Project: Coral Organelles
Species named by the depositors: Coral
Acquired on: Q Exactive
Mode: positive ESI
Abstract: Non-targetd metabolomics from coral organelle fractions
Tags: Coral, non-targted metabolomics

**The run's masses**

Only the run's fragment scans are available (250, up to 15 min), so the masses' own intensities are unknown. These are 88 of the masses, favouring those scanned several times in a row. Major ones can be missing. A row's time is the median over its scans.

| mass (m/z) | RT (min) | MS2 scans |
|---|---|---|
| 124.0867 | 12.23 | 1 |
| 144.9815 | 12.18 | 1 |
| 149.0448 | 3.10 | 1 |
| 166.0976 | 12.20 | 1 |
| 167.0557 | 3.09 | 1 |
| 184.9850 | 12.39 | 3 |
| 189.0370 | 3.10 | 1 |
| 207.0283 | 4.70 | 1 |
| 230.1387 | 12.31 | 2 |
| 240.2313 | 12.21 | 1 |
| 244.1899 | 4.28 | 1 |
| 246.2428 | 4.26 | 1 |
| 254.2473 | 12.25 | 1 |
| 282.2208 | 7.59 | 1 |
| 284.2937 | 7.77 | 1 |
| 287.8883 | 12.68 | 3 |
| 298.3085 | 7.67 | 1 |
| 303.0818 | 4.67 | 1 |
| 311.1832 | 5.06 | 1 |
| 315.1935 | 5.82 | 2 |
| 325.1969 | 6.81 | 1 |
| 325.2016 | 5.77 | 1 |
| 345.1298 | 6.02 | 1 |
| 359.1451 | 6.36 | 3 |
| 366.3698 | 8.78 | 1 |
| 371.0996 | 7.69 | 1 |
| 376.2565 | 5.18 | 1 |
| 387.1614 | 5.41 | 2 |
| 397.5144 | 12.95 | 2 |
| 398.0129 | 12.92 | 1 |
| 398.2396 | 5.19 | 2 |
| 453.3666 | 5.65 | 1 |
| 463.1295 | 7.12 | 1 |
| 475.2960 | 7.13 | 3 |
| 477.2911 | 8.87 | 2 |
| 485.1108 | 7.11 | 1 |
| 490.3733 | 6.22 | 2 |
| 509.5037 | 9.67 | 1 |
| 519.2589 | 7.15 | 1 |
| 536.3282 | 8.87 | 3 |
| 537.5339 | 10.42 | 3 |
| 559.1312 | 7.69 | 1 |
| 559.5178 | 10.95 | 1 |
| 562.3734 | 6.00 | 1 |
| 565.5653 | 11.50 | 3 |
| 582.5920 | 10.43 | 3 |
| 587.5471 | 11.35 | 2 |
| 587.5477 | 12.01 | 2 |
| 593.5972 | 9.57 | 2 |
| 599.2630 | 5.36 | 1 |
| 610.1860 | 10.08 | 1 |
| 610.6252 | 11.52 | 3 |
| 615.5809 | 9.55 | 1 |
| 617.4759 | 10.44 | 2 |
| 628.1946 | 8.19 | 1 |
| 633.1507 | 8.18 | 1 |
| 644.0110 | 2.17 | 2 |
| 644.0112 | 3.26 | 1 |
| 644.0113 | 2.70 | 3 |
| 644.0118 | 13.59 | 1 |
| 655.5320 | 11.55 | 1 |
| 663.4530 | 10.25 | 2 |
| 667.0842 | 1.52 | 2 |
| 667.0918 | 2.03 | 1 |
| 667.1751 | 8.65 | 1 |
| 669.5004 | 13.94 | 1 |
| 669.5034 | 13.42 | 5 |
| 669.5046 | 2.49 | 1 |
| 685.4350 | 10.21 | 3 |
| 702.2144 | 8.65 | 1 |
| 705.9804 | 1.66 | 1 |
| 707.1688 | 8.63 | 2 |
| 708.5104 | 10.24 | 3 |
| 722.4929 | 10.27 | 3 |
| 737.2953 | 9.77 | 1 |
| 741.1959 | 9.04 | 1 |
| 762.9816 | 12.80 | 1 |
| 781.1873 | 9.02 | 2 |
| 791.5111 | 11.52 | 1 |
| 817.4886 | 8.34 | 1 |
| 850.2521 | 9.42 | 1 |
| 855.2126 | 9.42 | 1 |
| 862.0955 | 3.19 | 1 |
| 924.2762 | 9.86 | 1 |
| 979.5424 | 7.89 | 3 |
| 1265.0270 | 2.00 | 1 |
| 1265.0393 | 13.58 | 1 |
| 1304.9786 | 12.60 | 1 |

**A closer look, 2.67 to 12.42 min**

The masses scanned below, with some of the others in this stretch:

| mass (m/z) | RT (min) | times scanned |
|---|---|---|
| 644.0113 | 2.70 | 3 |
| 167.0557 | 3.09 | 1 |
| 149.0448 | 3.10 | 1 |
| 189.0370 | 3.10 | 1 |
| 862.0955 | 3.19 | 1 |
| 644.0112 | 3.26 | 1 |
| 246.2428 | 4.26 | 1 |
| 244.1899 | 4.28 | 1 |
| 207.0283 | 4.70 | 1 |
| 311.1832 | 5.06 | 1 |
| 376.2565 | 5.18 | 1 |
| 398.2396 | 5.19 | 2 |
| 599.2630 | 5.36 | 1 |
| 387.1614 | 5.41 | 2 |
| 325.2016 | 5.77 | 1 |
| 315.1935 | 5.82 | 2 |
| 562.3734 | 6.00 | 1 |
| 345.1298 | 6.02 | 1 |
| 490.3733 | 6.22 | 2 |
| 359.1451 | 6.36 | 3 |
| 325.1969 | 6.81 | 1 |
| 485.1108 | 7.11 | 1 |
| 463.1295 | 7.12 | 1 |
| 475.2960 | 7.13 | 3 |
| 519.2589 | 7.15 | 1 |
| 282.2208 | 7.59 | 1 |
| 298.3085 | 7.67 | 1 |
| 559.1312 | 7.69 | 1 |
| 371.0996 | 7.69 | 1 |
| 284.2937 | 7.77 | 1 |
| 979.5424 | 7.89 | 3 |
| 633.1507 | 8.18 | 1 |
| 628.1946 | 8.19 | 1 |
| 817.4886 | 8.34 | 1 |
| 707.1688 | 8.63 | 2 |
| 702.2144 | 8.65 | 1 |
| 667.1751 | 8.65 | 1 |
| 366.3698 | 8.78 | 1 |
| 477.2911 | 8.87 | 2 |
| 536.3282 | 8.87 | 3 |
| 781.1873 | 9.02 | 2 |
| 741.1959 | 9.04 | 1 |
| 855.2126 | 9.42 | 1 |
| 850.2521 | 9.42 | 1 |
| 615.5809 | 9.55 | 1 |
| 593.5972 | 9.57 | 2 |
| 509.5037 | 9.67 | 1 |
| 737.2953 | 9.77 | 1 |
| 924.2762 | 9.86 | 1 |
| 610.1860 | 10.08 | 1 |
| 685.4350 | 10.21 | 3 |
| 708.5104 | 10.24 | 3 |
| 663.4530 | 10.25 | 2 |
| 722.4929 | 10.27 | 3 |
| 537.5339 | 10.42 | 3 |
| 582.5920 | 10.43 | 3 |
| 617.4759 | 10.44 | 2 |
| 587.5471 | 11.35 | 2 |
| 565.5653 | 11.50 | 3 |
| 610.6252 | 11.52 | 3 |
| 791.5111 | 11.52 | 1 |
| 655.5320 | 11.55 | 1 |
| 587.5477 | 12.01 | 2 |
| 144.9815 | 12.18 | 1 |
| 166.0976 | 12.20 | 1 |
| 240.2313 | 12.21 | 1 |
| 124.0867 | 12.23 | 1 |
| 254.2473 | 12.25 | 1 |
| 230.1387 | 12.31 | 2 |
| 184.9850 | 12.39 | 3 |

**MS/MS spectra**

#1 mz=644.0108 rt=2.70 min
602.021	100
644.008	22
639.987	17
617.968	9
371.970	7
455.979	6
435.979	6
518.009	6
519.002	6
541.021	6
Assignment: Reads as inorganic or metal-containing ion. Confidence 0.65.

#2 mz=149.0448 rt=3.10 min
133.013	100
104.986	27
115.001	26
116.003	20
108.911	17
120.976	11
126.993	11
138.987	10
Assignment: Ion formula C5H9O5+; adduct and structure open. This scan alone may not settle the call.

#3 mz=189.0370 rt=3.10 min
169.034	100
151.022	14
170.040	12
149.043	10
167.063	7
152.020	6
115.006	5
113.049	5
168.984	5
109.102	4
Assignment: Ion formula C5H10NaO6+; adduct and structure open. This ion alone may not settle the call. Much of the strong signal is not assigned to this ion.

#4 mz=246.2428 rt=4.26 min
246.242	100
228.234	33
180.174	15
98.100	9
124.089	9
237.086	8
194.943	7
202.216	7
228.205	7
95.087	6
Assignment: Ion formula C14H32NO2+; adduct and structure open. This scan alone may not settle the call.

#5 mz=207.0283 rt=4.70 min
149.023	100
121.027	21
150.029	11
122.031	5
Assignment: Precursor loses C3H2O3 to 121.027. Ranked ion formulas (unconfirmed): C10H7O5+ 0.25. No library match.

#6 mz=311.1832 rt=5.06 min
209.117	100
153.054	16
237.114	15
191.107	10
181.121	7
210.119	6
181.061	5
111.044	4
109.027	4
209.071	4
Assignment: No formula scored well. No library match.

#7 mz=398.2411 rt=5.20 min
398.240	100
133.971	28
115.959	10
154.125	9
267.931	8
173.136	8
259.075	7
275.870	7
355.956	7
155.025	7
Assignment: Best ion formula, uncertain: C21H33N3NaO3+. This ion alone may not settle the call.

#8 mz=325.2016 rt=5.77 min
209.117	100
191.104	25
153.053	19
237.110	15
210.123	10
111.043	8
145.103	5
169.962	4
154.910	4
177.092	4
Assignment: Ion C18H29O5+, likely [M+H]+ of C18H28O5; structure open. This scan alone may not settle the call. Confidence 0.78.
Assigned peaks:
- m/z 177.092 C11H13O2+
- m/z 209.117 C12H17O3+

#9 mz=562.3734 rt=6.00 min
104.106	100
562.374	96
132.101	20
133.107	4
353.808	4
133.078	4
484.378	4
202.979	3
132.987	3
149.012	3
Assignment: [M+H]+ of C32H51NO7; a weak lead is LDGCC 22:6, CCC=CCC=CCC=CCC=CCC=CCC=CCCC(=O)OCC(O)COC(OCC[N+](C)(C)C)C(=O)[O-] or something close to it. This scan alone may not settle the call. Confidence 0.62.
Assigned peaks:
- m/z 104.106 C5H14NO+
- m/z 132.101 C6H14NO2+
- m/z 562.374 C32H52NO7+ precursor

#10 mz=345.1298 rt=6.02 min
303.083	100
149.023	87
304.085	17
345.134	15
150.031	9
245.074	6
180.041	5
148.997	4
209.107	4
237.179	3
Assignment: Best ion formula, uncertain: C17H22NaO6+. This spectrum alone may not be enough to confirm it.

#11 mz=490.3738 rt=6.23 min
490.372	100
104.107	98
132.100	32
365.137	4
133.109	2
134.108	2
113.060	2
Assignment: Ion formula C26H52NO7+; adduct and structure open. This scan alone may not settle the call. Confidence 0.97.
Assigned peaks:
- m/z 104.107 C5H14NO+
- m/z 490.372 C26H52NO7+ precursor
Possible structures for C26H51NO7 [M+H]+ (probability):
- 23% LDGCC 16:0, CCCCCCCCCCCCCCCC(=O)OCC(O)COC(OCC[N+](C)(C)C)C(=O)[O-]
- 77% not listed

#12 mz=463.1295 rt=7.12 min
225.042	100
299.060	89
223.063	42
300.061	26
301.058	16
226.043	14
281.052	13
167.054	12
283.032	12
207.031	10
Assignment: No formula scored well. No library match.

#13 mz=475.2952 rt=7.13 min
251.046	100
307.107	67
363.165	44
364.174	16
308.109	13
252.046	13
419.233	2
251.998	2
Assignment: Best ion formula, uncertain: C28H44O4P+. This scan alone may not settle the call.

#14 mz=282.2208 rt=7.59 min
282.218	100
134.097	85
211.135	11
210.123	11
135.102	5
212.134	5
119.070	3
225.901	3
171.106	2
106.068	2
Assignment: Fragments with one fitting formula: 134.097 C9H12N+. Ranked ion formulas (unconfirmed): C20H28N+ 0.43. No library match.

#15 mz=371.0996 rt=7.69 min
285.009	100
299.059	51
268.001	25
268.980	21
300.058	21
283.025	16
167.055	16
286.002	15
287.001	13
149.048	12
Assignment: Reads as siloxane background ion. Confidence 0.95.

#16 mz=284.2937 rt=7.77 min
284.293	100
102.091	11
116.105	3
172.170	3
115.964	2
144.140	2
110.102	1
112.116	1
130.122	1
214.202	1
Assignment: Fragments with one fitting formula: 172.170 C10H22NO+, 130.122 C7H16NO+, 102.091 C5H12NO+. No formula scored well. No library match.

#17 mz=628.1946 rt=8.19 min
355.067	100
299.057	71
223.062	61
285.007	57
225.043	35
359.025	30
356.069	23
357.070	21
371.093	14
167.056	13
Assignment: Reads as siloxane background ion. Confidence 0.95.

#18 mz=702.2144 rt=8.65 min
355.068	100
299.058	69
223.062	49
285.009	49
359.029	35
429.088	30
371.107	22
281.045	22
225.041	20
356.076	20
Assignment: Reads as siloxane background ion. Confidence 0.95.

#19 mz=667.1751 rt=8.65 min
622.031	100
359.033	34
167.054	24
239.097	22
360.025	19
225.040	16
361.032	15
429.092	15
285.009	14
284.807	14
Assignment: Reads as siloxane background ion. This scan alone may not settle the call. Confidence 0.93.

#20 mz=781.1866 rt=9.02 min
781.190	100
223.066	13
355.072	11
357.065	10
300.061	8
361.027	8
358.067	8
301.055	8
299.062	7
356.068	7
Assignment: Reads as siloxane background ion. This scan alone may not settle the call. Confidence 0.93.

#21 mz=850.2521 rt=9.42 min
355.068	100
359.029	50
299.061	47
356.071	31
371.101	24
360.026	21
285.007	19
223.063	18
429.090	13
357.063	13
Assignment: Reads as siloxane background ion. Confidence 0.95.

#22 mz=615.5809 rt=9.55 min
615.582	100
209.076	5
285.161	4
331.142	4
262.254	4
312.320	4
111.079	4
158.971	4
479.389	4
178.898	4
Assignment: Ion formula C38H76N2NaO2+; adduct and structure open. This ion alone may not settle the call.

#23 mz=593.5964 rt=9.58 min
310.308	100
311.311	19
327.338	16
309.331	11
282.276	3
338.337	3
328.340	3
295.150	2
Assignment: Best ion formula, uncertain: C38H77N2O2+. This scan alone may not settle the call.

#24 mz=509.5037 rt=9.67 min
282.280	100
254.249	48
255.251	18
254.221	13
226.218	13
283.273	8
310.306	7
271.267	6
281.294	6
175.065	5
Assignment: Best ion formula, uncertain: C32H65N2O2+. Confidence 0.57.
Assigned peaks:
- m/z 281.294 C18H37N2+
- m/z 282.280 C18H36NO+

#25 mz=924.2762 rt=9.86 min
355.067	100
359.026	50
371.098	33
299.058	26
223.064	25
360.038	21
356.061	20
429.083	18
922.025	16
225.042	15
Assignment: Reads as siloxane background ion. This scan alone may not settle the call. Confidence 0.93.

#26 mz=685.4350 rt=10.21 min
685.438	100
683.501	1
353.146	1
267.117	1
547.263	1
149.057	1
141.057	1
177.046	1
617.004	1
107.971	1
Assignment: Ion formula C42H63NaO4P+; adduct and structure open. This ion alone may not settle the call.

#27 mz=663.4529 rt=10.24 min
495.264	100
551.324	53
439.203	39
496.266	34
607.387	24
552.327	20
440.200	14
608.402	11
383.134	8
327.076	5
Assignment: Best ion formula, uncertain: C42H64O4P+. This scan alone may not settle the call.

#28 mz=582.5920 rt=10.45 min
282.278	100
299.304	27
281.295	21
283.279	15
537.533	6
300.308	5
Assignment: Best ion formula, uncertain: C36H76N3O2+. This scan alone may not settle the call.

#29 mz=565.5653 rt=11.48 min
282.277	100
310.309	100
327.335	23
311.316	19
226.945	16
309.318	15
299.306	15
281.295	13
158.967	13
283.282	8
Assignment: Ion formula C36H73N2O2+; adduct and structure open. This scan alone may not settle the call.

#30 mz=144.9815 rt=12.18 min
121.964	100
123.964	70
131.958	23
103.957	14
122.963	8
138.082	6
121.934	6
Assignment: Reads as inorganic or metal-containing ion. Confidence 0.80.

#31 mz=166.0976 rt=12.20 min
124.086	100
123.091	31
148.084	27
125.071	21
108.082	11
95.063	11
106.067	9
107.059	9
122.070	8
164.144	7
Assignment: Best ion formula, uncertain: C8H12N3O+. This scan alone may not settle the call.

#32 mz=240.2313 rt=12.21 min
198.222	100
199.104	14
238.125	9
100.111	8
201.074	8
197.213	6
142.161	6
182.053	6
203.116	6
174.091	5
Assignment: Best ion formula, uncertain: C15H30NO+. This scan alone may not settle the call. Confidence 0.71.
Assigned peaks:
- m/z 198.222 C13H28N+

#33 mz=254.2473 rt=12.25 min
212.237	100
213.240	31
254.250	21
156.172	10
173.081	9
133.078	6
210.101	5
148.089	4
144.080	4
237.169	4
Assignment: Ion C16H32NO+, likely [M+H]+ of C16H31NO; structure open. This scan alone may not settle the call. Confidence 0.70.
Assigned peaks:
- m/z 212.237 C14H30N+
- m/z 254.250 C16H32NO+ precursor

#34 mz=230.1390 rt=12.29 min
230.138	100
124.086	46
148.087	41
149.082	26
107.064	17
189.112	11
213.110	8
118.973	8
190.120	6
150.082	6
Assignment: Best ion formula, uncertain: C11H20NO4+. This scan alone may not settle the call.

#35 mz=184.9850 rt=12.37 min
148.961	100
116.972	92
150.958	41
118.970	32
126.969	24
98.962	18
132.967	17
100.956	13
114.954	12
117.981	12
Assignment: Reads as inorganic or metal-containing ion. Confidence 0.80.

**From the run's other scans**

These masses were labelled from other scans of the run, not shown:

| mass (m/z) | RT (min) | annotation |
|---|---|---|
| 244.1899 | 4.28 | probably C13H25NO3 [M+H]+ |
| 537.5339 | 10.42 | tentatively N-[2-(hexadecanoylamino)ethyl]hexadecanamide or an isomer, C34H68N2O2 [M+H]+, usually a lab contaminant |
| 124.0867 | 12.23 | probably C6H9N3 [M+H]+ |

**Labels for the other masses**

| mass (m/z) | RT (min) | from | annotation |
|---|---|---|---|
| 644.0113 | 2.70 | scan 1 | probably an inorganic or metal-containing ion |
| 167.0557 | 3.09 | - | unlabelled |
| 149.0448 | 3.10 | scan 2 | probably C5H9O5+ |
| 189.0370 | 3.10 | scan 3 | probably C5H10NaO6+ (the spectrum may be mixed) |
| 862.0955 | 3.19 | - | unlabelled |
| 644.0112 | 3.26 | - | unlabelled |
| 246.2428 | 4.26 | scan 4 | probably C14H32NO2+ |
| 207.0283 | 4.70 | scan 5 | unlabelled |
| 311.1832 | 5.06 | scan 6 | unlabelled |
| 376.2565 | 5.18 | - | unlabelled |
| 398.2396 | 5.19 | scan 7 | tentatively C21H33N3NaO3+ |
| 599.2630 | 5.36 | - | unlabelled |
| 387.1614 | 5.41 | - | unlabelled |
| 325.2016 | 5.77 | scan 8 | probably C18H28O5 [M+H]+ |
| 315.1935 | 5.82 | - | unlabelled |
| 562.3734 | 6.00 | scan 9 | tentatively LDGCC 22:6 or an isomer, C32H51NO7 [M+H]+ |
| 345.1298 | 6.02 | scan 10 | tentatively C17H22NaO6+ |
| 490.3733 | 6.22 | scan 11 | probably C26H52NO7+ |
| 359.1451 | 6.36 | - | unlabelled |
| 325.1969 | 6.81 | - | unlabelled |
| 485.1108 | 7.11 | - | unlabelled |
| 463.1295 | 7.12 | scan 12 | unlabelled |
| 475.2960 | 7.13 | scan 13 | tentatively C28H44O4P+ |
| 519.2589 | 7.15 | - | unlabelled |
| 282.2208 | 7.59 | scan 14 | unlabelled |
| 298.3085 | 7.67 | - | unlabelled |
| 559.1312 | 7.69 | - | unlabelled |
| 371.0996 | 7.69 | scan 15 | probably a siloxane background ion |
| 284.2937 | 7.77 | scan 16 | unlabelled |
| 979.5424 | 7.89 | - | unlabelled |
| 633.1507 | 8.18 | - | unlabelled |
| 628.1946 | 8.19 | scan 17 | probably a siloxane background ion |
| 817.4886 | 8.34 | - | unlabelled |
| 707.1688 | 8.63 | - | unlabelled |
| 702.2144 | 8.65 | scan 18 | probably a siloxane background ion |
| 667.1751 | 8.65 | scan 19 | probably a siloxane background ion |
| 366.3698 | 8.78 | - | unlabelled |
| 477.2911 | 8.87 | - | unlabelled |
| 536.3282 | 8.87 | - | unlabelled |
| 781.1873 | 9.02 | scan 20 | probably a siloxane background ion |
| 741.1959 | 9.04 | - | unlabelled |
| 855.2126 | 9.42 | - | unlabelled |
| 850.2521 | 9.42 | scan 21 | probably a siloxane background ion |
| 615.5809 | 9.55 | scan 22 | probably C38H76N2NaO2+ |
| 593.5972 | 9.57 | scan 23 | tentatively C38H77N2O2+ |
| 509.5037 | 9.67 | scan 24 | tentatively C32H65N2O2+ |
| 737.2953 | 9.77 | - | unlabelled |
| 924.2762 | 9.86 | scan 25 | probably a siloxane background ion |
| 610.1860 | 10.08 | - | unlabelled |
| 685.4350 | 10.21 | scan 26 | probably C42H63NaO4P+ |
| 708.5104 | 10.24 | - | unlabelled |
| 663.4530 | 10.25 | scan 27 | tentatively C42H64O4P+ |
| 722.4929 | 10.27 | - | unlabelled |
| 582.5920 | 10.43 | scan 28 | tentatively C36H76N3O2+ |
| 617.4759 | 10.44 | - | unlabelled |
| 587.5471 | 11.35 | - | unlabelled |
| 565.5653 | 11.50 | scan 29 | probably C36H73N2O2+ |
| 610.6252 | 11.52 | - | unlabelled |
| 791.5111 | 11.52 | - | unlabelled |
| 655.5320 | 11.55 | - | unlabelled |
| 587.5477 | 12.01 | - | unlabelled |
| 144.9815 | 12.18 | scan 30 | probably an inorganic or metal-containing ion |
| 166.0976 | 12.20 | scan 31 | tentatively C8H12N3O+ |
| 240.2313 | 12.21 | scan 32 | tentatively C15H30NO+ |
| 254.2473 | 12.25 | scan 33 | probably C16H31NO [M+H]+ |
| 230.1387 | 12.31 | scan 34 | tentatively C11H20NO4+ |
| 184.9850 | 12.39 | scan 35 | probably an inorganic or metal-containing ion |